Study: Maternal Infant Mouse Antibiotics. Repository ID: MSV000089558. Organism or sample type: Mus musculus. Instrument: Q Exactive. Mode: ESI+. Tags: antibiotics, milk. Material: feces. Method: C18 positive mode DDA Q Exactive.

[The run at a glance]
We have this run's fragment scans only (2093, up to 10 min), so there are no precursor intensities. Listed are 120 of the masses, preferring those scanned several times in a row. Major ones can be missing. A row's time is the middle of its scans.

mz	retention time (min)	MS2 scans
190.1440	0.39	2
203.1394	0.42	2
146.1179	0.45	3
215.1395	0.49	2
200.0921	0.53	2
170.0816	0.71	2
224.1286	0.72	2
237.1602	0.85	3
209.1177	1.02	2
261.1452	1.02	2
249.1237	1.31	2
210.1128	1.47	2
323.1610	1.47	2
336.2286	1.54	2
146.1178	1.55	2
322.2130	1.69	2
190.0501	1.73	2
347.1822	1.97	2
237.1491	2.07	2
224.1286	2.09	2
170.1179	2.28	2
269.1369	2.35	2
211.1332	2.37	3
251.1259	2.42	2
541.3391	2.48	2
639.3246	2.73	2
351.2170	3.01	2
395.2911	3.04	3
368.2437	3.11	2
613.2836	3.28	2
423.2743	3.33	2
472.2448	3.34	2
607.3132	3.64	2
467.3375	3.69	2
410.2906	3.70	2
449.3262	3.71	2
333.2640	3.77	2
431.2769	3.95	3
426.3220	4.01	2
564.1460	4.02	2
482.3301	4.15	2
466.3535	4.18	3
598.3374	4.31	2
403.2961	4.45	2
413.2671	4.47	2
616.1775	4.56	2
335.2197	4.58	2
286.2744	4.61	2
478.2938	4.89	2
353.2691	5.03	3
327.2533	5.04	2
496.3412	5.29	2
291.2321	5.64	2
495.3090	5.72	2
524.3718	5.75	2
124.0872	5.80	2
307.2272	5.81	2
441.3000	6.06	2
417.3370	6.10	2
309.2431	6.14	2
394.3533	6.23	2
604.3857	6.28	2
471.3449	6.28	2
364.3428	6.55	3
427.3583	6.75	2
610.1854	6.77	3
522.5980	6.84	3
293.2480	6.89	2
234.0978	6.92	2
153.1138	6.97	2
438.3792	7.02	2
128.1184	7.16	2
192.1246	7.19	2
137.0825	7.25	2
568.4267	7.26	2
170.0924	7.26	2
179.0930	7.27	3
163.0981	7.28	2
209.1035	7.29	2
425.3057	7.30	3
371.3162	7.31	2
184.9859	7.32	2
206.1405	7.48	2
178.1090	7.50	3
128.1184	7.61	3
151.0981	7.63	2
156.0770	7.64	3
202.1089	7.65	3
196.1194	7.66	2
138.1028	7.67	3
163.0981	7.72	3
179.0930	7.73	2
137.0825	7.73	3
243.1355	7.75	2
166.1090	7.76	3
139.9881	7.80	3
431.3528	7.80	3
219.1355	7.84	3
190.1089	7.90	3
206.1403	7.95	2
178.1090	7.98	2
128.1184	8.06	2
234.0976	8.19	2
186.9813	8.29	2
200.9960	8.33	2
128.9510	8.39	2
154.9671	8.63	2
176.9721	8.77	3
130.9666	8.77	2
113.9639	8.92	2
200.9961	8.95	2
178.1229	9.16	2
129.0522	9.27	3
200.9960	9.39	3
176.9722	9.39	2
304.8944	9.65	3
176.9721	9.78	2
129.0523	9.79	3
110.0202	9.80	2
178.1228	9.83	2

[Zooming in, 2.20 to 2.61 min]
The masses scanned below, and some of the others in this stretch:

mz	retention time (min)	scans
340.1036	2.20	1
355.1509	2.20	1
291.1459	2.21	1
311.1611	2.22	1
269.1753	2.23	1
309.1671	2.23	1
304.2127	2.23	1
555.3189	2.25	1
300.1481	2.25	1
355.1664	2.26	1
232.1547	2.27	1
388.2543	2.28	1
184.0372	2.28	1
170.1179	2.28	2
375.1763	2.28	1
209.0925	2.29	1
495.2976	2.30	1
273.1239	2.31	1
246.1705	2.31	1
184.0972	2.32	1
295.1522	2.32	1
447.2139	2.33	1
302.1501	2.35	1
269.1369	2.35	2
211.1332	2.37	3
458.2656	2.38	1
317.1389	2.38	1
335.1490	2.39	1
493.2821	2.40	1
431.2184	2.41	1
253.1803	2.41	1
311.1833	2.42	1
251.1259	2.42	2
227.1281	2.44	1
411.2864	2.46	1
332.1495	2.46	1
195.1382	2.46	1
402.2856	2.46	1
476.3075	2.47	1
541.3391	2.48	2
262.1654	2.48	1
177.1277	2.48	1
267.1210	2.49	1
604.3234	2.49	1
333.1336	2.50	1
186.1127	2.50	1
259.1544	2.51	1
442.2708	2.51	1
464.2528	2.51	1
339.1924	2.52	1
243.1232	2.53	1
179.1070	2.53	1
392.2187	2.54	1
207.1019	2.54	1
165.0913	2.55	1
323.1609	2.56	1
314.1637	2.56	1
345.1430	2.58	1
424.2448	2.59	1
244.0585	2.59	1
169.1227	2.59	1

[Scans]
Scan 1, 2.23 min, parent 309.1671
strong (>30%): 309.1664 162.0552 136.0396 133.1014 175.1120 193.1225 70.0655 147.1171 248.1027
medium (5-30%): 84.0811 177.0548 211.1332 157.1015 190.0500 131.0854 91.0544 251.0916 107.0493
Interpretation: Small ions: 157.1015 C12H13+, 147.1171 C11H15+, 133.1014 C10H13+, 131.0854 C10H11+, 107.0493 C7H7O+, 91.0544 C7H7+, 84.0811 C5H10N+, 70.0655 C4H8N+. No confident formula. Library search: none.

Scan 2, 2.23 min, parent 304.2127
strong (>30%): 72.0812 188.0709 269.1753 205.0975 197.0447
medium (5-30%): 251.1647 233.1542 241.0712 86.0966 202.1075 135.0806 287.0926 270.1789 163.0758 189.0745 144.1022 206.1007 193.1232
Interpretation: The ion is C15H30NO5+. A better scan would help confirm this. Confidence 0.93.
Assigned peaks: 135.0806 = C9H11O+ | 163.0758 = C10H11O2+ | 193.1232 = C12H17O2+ | 202.1075 = C9H16NO4+ | 233.1542 = C15H21O2+ | 251.1647 = C15H23O3+ (loss of 2 H2O + NH3) | 269.1753 = C15H25O4+ (loss of H2O + NH3)

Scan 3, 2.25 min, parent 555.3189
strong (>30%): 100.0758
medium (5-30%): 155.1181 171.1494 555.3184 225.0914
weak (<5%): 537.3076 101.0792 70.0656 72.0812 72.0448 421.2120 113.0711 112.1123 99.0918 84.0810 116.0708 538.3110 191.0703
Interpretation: Likely formula C30H42N4O6 ([M+H]+, ion C30H43N4O6+). A better scan would help confirm this. Confidence 0.84.
Assigned peaks: 100.0758 = C5H10NO+ | 155.1181 = C8H15N2O+ | 171.1494 = C9H19N2O+ | 225.0914 = C15H13O2+ | 537.3076 = C30H41N4O5+ (loss of H2O) | 555.3184 = precursor

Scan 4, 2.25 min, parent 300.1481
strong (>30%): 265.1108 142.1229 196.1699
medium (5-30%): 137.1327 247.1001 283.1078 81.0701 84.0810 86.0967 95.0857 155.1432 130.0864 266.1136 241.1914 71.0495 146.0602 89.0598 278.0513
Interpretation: Ion formula probably C11H26NO6S+. A better scan would help confirm this. Confidence 0.72.
Assigned peaks: 71.0495 = C4H7O+ | 81.0701 = C6H9+ | 89.0598 = C4H9O2+ | 95.0857 = C7H11+ | 137.1327 = C10H17+ | 155.1432 = C10H19O+ | 247.1001 = C11H19O4S+ (loss of 2 H2O + NH3) | 265.1108 = C11H21O5S+ (loss of H2O + NH3)

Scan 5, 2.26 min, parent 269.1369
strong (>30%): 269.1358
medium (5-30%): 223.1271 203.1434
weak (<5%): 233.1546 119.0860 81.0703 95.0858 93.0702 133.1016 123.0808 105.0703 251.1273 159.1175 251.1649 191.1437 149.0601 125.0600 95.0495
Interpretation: Ion formula probably C12H22NaO5+. Another ion of the same compound would help confirm this. Confidence 0.61.
Assigned peaks: 81.0703 = C6H9+ | 93.0702 = C7H9+ | 95.0495 = C6H7O+ | 95.0858 = C7H11+ | 105.0703 = C8H9+ | 119.0860 = C9H11+ | 123.0808 = C8H11O+ | 125.0600 = C7H9O2+ | 133.1016 = C10H13+ | 149.0601 = C9H9O2+ | 269.1358 = precursor

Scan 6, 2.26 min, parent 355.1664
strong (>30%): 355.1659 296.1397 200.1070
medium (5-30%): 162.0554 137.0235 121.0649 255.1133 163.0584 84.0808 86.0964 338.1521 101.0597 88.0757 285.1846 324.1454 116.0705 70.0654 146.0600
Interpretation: Small ions: 146.0600 C9H8NO+, 121.0649 C8H9O+, 116.0705 C5H10NO2+, 101.0597 C5H9O2+, 88.0757 C4H10NO+, 86.0964 C5H12N+, 84.0808 C5H10N+, 70.0654 C4H8N+. No confident formula. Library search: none.

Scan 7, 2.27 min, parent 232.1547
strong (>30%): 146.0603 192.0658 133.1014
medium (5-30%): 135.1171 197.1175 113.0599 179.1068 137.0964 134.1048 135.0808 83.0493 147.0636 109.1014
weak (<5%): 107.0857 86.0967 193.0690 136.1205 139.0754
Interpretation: Likely formula C11H18O4 ([M+NH4]+, ion C11H22NO4+). Much of the strong signal is not assigned to this ion.

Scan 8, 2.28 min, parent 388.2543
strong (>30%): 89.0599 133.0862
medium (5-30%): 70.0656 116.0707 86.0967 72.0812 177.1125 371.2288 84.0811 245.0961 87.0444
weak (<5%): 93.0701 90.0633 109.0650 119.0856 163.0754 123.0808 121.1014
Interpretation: Likely Octaethylene glycol, OCCOCCOCCOCCOCCOCCOCCOCCO (C16H34O9, [M+NH4]+). Confidence 0.86. Class: Organooxygen compounds.
Possible structures for C16H34O9 [M+NH4]+ (probability): Octaethylene glycol, OCCOCCOCCOCCOCCOCCOCCOCCO 0.86 | not listed 0.14
Assigned peaks: 87.0444 = C4H7O2+ | 89.0599 = C4H9O2+ | 93.0701 = C7H9+ | 133.0862 = C6H13O3+ | 177.1125 = C8H17O4+ | 371.2288 = C16H35O9+ (loss of NH3)

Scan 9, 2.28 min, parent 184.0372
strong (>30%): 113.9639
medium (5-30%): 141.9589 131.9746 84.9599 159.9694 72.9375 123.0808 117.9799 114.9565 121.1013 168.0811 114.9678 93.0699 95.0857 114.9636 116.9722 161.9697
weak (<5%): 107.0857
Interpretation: Reads as inorganic or metal-containing ion. Confidence 0.80.

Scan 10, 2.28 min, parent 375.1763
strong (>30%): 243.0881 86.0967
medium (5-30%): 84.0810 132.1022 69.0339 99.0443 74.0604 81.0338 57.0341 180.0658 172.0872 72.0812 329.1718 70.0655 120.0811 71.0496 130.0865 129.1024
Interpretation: Small ions: 172.0872 C10H10N3+, 132.1022 C6H14NO2+, 130.0865 C6H12NO2+, 129.1024 C6H13N2O+, 120.0811 C8H10N+, 99.0443 C5H7O2+, 86.0967 C5H12N+, 84.0810 C5H10N+, 81.0338 C5H5O+, 74.0604 C3H8NO+, 72.0812 C4H10N+, 71.0496 C4H7O+, 70.0655 C4H8N+, 69.0339 C4H5O+. No confident formula. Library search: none.

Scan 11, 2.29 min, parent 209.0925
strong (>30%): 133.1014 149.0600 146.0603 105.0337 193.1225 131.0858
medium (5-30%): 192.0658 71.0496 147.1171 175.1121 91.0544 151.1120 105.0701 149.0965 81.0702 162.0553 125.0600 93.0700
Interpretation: Ion formula probably C10H13N2O3+. Confidence 0.89.
Assigned peaks: 71.0496 = C4H7O+ | 81.0702 = C6H9+ | 91.0544 = C7H7+ | 93.0700 = C7H9+ | 105.0337 = C7H5O+ | 105.0701 = C8H9+ | 125.0600 = C7H9O2+ (loss of C3H4N2O) | 146.0603 = C9H8NO+ (loss of CH5NO2) | 149.0600 = C9H9O2+ (loss of CH4N2O) | 162.0553 = C9H8NO2+ (loss of CH5NO) | 192.0658 = C10H10NO3+ (loss of NH3)

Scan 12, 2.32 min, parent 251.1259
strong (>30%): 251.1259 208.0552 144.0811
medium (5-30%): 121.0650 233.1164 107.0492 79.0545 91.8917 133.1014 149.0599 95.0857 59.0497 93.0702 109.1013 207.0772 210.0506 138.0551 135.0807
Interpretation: The ion is C12H20NaO4+. A better scan would help confirm this. Confidence 0.92.
Assigned peaks: 59.0497 = C3H7O+ | 79.0545 = C6H7+ | 93.0702 = C7H9+ | 95.0857 = C7H11+ | 107.0492 = C7H7O+ | 109.1013 = C8H13+ | 121.0650 = C8H9O+ | 133.1014 = C10H13+ | 135.0807 = C9H11O+ | 149.0599 = C9H9O2+ | 251.1259 = precursor

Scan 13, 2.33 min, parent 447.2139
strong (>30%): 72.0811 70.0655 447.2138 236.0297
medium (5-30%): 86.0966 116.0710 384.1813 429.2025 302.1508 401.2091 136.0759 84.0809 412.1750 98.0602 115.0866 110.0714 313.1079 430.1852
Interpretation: Ion formula probably C23H31N2O7+. A better scan would help confirm this. Confidence 0.75.
Assigned peaks: 70.0655 = C4H8N+ | 72.0811 = C4H10N+ | 84.0809 = C5H10N+ | 86.0966 = C5H12N+ | 98.0602 = C5H8NO+ | 115.0866 = C5H11N2O+ | 116.0710 = C5H10NO2+ | 136.0759 = C8H10NO+ | 302.1508 = C18H22O4+• | 313.1079 = C18H17O5+ | 384.1813 = C22H26NO5+ (loss of CH5NO2) | 412.1750 = C23H26NO6+ (loss of H2O + NH3) | 429.2025 = C23H29N2O6+ (loss of H2O) | 447.2138 = precursor

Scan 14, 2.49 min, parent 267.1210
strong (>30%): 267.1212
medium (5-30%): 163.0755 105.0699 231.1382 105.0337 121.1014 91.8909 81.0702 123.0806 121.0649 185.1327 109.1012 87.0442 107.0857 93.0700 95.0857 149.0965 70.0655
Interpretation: Small ions: 123.0806 C8H11O+, 121.0649 C8H9O+, 109.1012 C8H13+, 107.0857 C8H11+, 105.0699 C8H9+, 95.0857 C7H11+, 93.0700 C7H9+, 87.0442 C4H7O2+, 81.0702 C6H9+, 70.0655 C4H8N+. No confident formula. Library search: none.

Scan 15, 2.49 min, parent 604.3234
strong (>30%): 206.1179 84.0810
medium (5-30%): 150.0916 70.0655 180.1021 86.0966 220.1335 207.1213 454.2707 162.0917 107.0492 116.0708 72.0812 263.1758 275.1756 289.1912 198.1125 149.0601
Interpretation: Small ions: 150.0916 C9H12NO+, 116.0708 C5H10NO2+, 107.0492 C7H7O+, 86.0966 C5H12N+, 84.0810 C5H10N+, 72.0812 C4H10N+, 70.0655 C4H8N+. Candidate ion formulas, none certain: C31H46N3O9+ 0.47. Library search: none.

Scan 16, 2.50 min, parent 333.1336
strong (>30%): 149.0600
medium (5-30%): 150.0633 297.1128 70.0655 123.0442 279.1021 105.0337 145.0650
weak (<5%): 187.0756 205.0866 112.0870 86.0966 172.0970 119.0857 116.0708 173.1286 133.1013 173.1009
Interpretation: Ion formula probably C18H21O6+. Confidence 0.82.
Assigned peaks: 105.0337 = C7H5O+ | 123.0442 = C7H7O2+ | 145.0650 = C10H9O+ | 149.0600 = C9H9O2+ | 187.0756 = C12H11O2+ | 205.0866 = C12H13O3+ | 279.1021 = C18H15O3+ (loss of 3 H2O) | 297.1128 = C18H17O4+ (loss of 2 H2O)

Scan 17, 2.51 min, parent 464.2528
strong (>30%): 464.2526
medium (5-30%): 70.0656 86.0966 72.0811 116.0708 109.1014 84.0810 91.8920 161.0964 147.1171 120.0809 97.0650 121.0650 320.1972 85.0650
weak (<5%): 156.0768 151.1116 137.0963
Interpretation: Ion formula probably C25H35N3NaO4+. Another ion of the same compound would help confirm this. Confidence 0.55.
Assigned peaks: 70.0656 = C4H8N+ | 72.0811 = C4H10N+ | 84.0810 = C5H10N+ | 85.0650 = C5H9O+ | 86.0966 = C5H12N+ | 97.0650 = C6H9O+ | 109.1014 = C8H13+ | 116.0708 = C5H10NO2+ | 120.0809 = C8H10N+ | 121.0650 = C8H9O+ | 137.0963 = C9H13O+ | 147.1171 = C11H15+ | 151.1116 = C10H15O+ | 156.0768 = C6H10N3O2+ | 161.0964 = C11H13O+ | 320.1972 = C17H26N3O3+ | 464.2526 = precursor

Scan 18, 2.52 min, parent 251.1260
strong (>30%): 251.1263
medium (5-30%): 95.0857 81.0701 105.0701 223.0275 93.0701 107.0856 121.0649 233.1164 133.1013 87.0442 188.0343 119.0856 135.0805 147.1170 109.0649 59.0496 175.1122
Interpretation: A weak lead: FA 12:2;O2, C12H20O4, [M+Na]+. A better scan would help confirm this. Confidence 0.50.
Assigned peaks: 59.0496 = C3H7O+ | 81.0701 = C6H9+ | 87.0442 = C4H7O2+ | 93.0701 = C7H9+ | 95.0857 = C7H11+ | 105.0701 = C8H9+ | 107.0856 = C8H11+ | 109.0649 = C7H9O+ | 119.0856 = C9H11+ | 121.0649 = C8H9O+ | 133.1013 = C10H13+ | 135.0805 = C9H11O+ | 147.1170 = C11H15+ | 175.1122 = C12H15O+ | 251.1263 = precursor

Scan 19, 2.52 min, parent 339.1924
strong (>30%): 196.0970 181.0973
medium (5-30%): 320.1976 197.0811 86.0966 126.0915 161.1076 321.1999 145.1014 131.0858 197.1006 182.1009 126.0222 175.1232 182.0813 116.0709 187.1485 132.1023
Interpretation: Small ions: 161.1076 C10H13N2+, 145.1014 C11H13+, 132.1023 C6H14NO2+, 131.0858 C10H11+, 126.0915 C7H12NO+, 116.0709 C5H10NO2+, 86.0966 C5H12N+. No confident formula. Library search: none.

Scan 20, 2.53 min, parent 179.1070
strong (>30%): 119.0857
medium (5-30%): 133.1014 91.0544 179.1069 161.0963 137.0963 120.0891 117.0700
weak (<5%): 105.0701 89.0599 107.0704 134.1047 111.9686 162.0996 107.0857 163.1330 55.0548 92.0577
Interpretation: Likely formula C11H14O2 ([M+H]+, ion C11H15O2+). Confidence 0.78.
Assigned peaks: 91.0544 = C7H7+ (loss of C4H8O2) | 105.0701 = C8H9+ (loss of C3H6O2) | 117.0700 = C9H9+ (loss of C2H6O2) | 119.0857 = C9H11+ (loss of C2H4O2) | 133.1014 = C10H13+ (loss of CH2O2) | 137.0963 = C9H13O+ (loss of C2H2O) | 161.0963 = C11H13O+ (loss of H2O) | 179.1069 = precursor

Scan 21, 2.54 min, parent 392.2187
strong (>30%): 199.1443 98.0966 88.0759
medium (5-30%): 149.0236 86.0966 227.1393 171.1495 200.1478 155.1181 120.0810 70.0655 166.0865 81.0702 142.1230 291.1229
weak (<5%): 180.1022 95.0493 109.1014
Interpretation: Ion formula probably C20H30N3O5+. Confidence 0.62.
Assigned peaks: 70.0655 = C4H8N+ | 81.0702 = C6H9+ | 86.0966 = C5H12N+ | 88.0759 = C4H10NO+ | 95.0493 = C6H7O+ | 98.0966 = C6H12N+ | 120.0810 = C8H10N+ | 142.1230 = C8H16NO+ | 149.0236 = C8H5O3+ | 155.1181 = C8H15N2O+ | 166.0865 = C9H12NO2+ | 171.1495 = C9H19N2O+ | 180.1022 = C10H14NO2+ | 199.1443 = C10H19N2O2+ | 227.1393 = C11H19N2O3+ | 291.1229 = C16H19O5+

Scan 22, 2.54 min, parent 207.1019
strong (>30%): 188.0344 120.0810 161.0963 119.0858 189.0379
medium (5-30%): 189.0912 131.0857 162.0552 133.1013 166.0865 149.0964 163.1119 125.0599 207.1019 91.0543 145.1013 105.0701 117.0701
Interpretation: Mass differences fit H2O to 189.0912, CO2 to 163.1119, CH2O2 to 161.0963, C2H2O3 to 133.1013. Small ions: 166.0865 C9H12NO2+, 163.1119 C11H15O+, 149.0964 C10H13O+, 145.1013 C11H13+, 133.1013 C10H13+, 131.0857 C10H11+, 125.0599 C7H9O2+, 119.0858 C9H11+, 117.0701 C9H9+, 105.0701 C8H9+, 91.0543 C7H7+. No confident formula. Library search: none.

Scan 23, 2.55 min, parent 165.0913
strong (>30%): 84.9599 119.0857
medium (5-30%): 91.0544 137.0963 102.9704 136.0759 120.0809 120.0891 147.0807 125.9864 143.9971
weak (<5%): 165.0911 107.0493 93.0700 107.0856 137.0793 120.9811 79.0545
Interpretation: Mass differences fit CO to 137.0963, CH2O2 to 119.0857. Small ions: 137.0963 C9H13O+, 136.0759 C8H10NO+, 120.0809 C8H10N+, 119.0857 C9H11+, 91.0544 C7H7+. No confident formula. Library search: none.

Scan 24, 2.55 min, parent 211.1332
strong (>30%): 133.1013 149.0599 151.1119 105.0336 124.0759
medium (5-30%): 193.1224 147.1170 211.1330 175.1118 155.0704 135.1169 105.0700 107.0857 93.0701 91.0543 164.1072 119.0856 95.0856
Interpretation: [M+H]+ of C12H18O3; best candidate, uncertain: Jasmonic acid, CCC=CCC1C(=O)CCC1CC(=O)O. Confidence 0.52.
Possible structures for C12H18O3 [M+H]+ (probability): Jasmonic acid, CCC=CCC1C(=O)CCC1CC(=O)O 0.52 | not listed 0.48
Assigned peaks: 91.0543 = C7H7+ | 93.0701 = C7H9+ | 95.0856 = C7H11+ | 105.0336 = C7H5O+ | 105.0700 = C8H9+ | 107.0857 = C8H11+ | 119.0856 = C9H11+ (loss of C3H8O3) | 133.1013 = C10H13+ (loss of C2H6O3) | 135.1169 = C10H15+ (loss of C2H4O3) | 147.1170 = C11H15+ (loss of CH2O2 + H2O) | 149.0599 = C9H9O2+ | 151.1119 = C10H15O+ (loss of C2H4O2) | 155.0704 = C8H11O3+ (loss of C4H8) | 175.1118 = C12H15O+ (loss of 2 H2O) | 193.1224 = C12H17O2+ (loss of H2O) | 211.1330 = precursor

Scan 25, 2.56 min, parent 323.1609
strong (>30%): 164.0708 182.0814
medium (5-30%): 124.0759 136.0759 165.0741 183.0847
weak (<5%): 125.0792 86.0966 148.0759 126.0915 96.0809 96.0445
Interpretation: Ion formula probably C16H23N2O5+. Confidence 0.51.
Assigned peaks: 124.0759 = C7H10NO+ | 136.0759 = C8H10NO+ | 164.0708 = C9H10NO2+ | 182.0814 = C9H12NO3+

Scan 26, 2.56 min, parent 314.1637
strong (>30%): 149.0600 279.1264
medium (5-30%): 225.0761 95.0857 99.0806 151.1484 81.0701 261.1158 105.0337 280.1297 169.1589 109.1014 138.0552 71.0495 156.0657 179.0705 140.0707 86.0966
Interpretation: Mass differences fit H2O + NH3 to 279.1264. Small ions: 169.1589 C11H21O+, 151.1484 C11H19+, 140.0707 C7H10NO2+, 138.0552 C7H8NO2+, 109.1014 C8H13+, 99.0806 C6H11O+, 95.0857 C7H11+, 86.0966 C5H12N+, 81.0701 C6H9+, 71.0495 C4H7O+. Candidate ion formulas, none certain: C12H28NO6S+ 0.09. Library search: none.

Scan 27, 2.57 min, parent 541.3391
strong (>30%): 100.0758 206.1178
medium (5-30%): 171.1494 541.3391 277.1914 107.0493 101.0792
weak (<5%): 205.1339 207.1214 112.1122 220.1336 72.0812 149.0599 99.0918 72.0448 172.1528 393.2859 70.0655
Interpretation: Ion formula probably C30H45N4O5+. Confidence 0.84.
Assigned peaks: 100.0758 = C5H10NO+ | 107.0493 = C7H7O+ | 112.1122 = C7H14N+ | 171.1494 = C9H19N2O+ | 205.1339 = C12H17N2O+ | 206.1178 = C12H16NO2+ | 277.1914 = C16H25N2O2+ | 541.3391 = precursor

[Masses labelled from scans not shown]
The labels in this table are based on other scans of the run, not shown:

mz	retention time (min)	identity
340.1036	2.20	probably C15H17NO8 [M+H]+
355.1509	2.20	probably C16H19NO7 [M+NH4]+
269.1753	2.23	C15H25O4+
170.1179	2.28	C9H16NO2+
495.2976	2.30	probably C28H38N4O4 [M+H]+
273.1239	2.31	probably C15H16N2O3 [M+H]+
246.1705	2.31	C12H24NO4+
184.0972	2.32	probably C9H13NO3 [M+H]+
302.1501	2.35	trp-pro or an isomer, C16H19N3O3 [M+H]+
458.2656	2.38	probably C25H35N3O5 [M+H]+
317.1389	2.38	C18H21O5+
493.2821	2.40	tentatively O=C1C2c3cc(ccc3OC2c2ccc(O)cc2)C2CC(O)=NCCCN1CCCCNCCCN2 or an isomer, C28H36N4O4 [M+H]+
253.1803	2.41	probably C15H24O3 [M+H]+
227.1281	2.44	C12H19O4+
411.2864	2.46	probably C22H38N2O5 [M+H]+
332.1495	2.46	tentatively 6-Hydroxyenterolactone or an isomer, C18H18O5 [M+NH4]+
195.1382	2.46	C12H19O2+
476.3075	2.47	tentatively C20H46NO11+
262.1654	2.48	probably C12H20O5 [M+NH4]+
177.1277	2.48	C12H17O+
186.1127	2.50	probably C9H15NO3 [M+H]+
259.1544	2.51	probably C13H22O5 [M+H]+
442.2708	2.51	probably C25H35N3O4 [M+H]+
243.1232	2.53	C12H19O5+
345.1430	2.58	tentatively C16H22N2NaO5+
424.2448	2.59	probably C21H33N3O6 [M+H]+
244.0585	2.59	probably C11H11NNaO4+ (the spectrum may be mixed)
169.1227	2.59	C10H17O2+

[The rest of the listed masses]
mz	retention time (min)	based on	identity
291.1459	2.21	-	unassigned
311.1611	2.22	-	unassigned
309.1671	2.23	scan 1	unassigned
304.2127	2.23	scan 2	probably C15H30NO5+
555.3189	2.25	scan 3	probably C30H42N4O6 [M+H]+
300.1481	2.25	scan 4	tentatively C11H26NO6S+
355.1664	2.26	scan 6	unassigned
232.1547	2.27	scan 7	probably C11H18O4 [M+NH4]+ (the spectrum may be mixed)
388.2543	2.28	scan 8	likely Octaethylene glycol, C16H34O9 [M+NH4]+, usually a lab contaminant
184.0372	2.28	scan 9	probably an inorganic or metal-containing ion
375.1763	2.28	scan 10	unassigned
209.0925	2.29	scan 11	tentatively C10H13N2O3+
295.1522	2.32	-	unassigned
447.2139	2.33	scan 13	tentatively C23H31N2O7+
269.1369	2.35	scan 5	tentatively C12H22NaO5+
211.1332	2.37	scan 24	tentatively Jasmonic acid, C12H18O3 [M+H]+
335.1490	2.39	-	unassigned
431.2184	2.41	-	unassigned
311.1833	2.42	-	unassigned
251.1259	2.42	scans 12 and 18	tentatively FA 12:2;O2, C12H20O4 [M+Na]+
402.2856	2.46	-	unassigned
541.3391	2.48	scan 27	tentatively C30H45N4O5+
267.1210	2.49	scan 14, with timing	probably [M+Na]+ of the molecule that gives 262.1654 (C12H20O5)
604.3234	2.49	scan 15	unassigned
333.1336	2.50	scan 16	tentatively C18H21O6+
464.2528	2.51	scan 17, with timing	probably [M+Na]+ of the molecule that gives 442.2708 (C25H35N3O4)
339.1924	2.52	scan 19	unassigned
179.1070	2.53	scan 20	probably C11H14O2 [M+H]+
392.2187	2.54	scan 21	tentatively C20H30N3O5+
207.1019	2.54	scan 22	unassigned
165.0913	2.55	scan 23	unassigned
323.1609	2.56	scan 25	tentatively C16H23N2O5+
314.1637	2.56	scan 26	unassigned

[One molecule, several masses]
- At 2.48 min, 2 masses probably come from one molecule, C12H20O5: 262.1654 [M+NH4]+ and 267.1210 [M+Na]+.
- At 2.51 min, 2 masses probably come from one molecule, C25H35N3O4: 442.2708 [M+H]+ and 464.2528 [M+Na]+.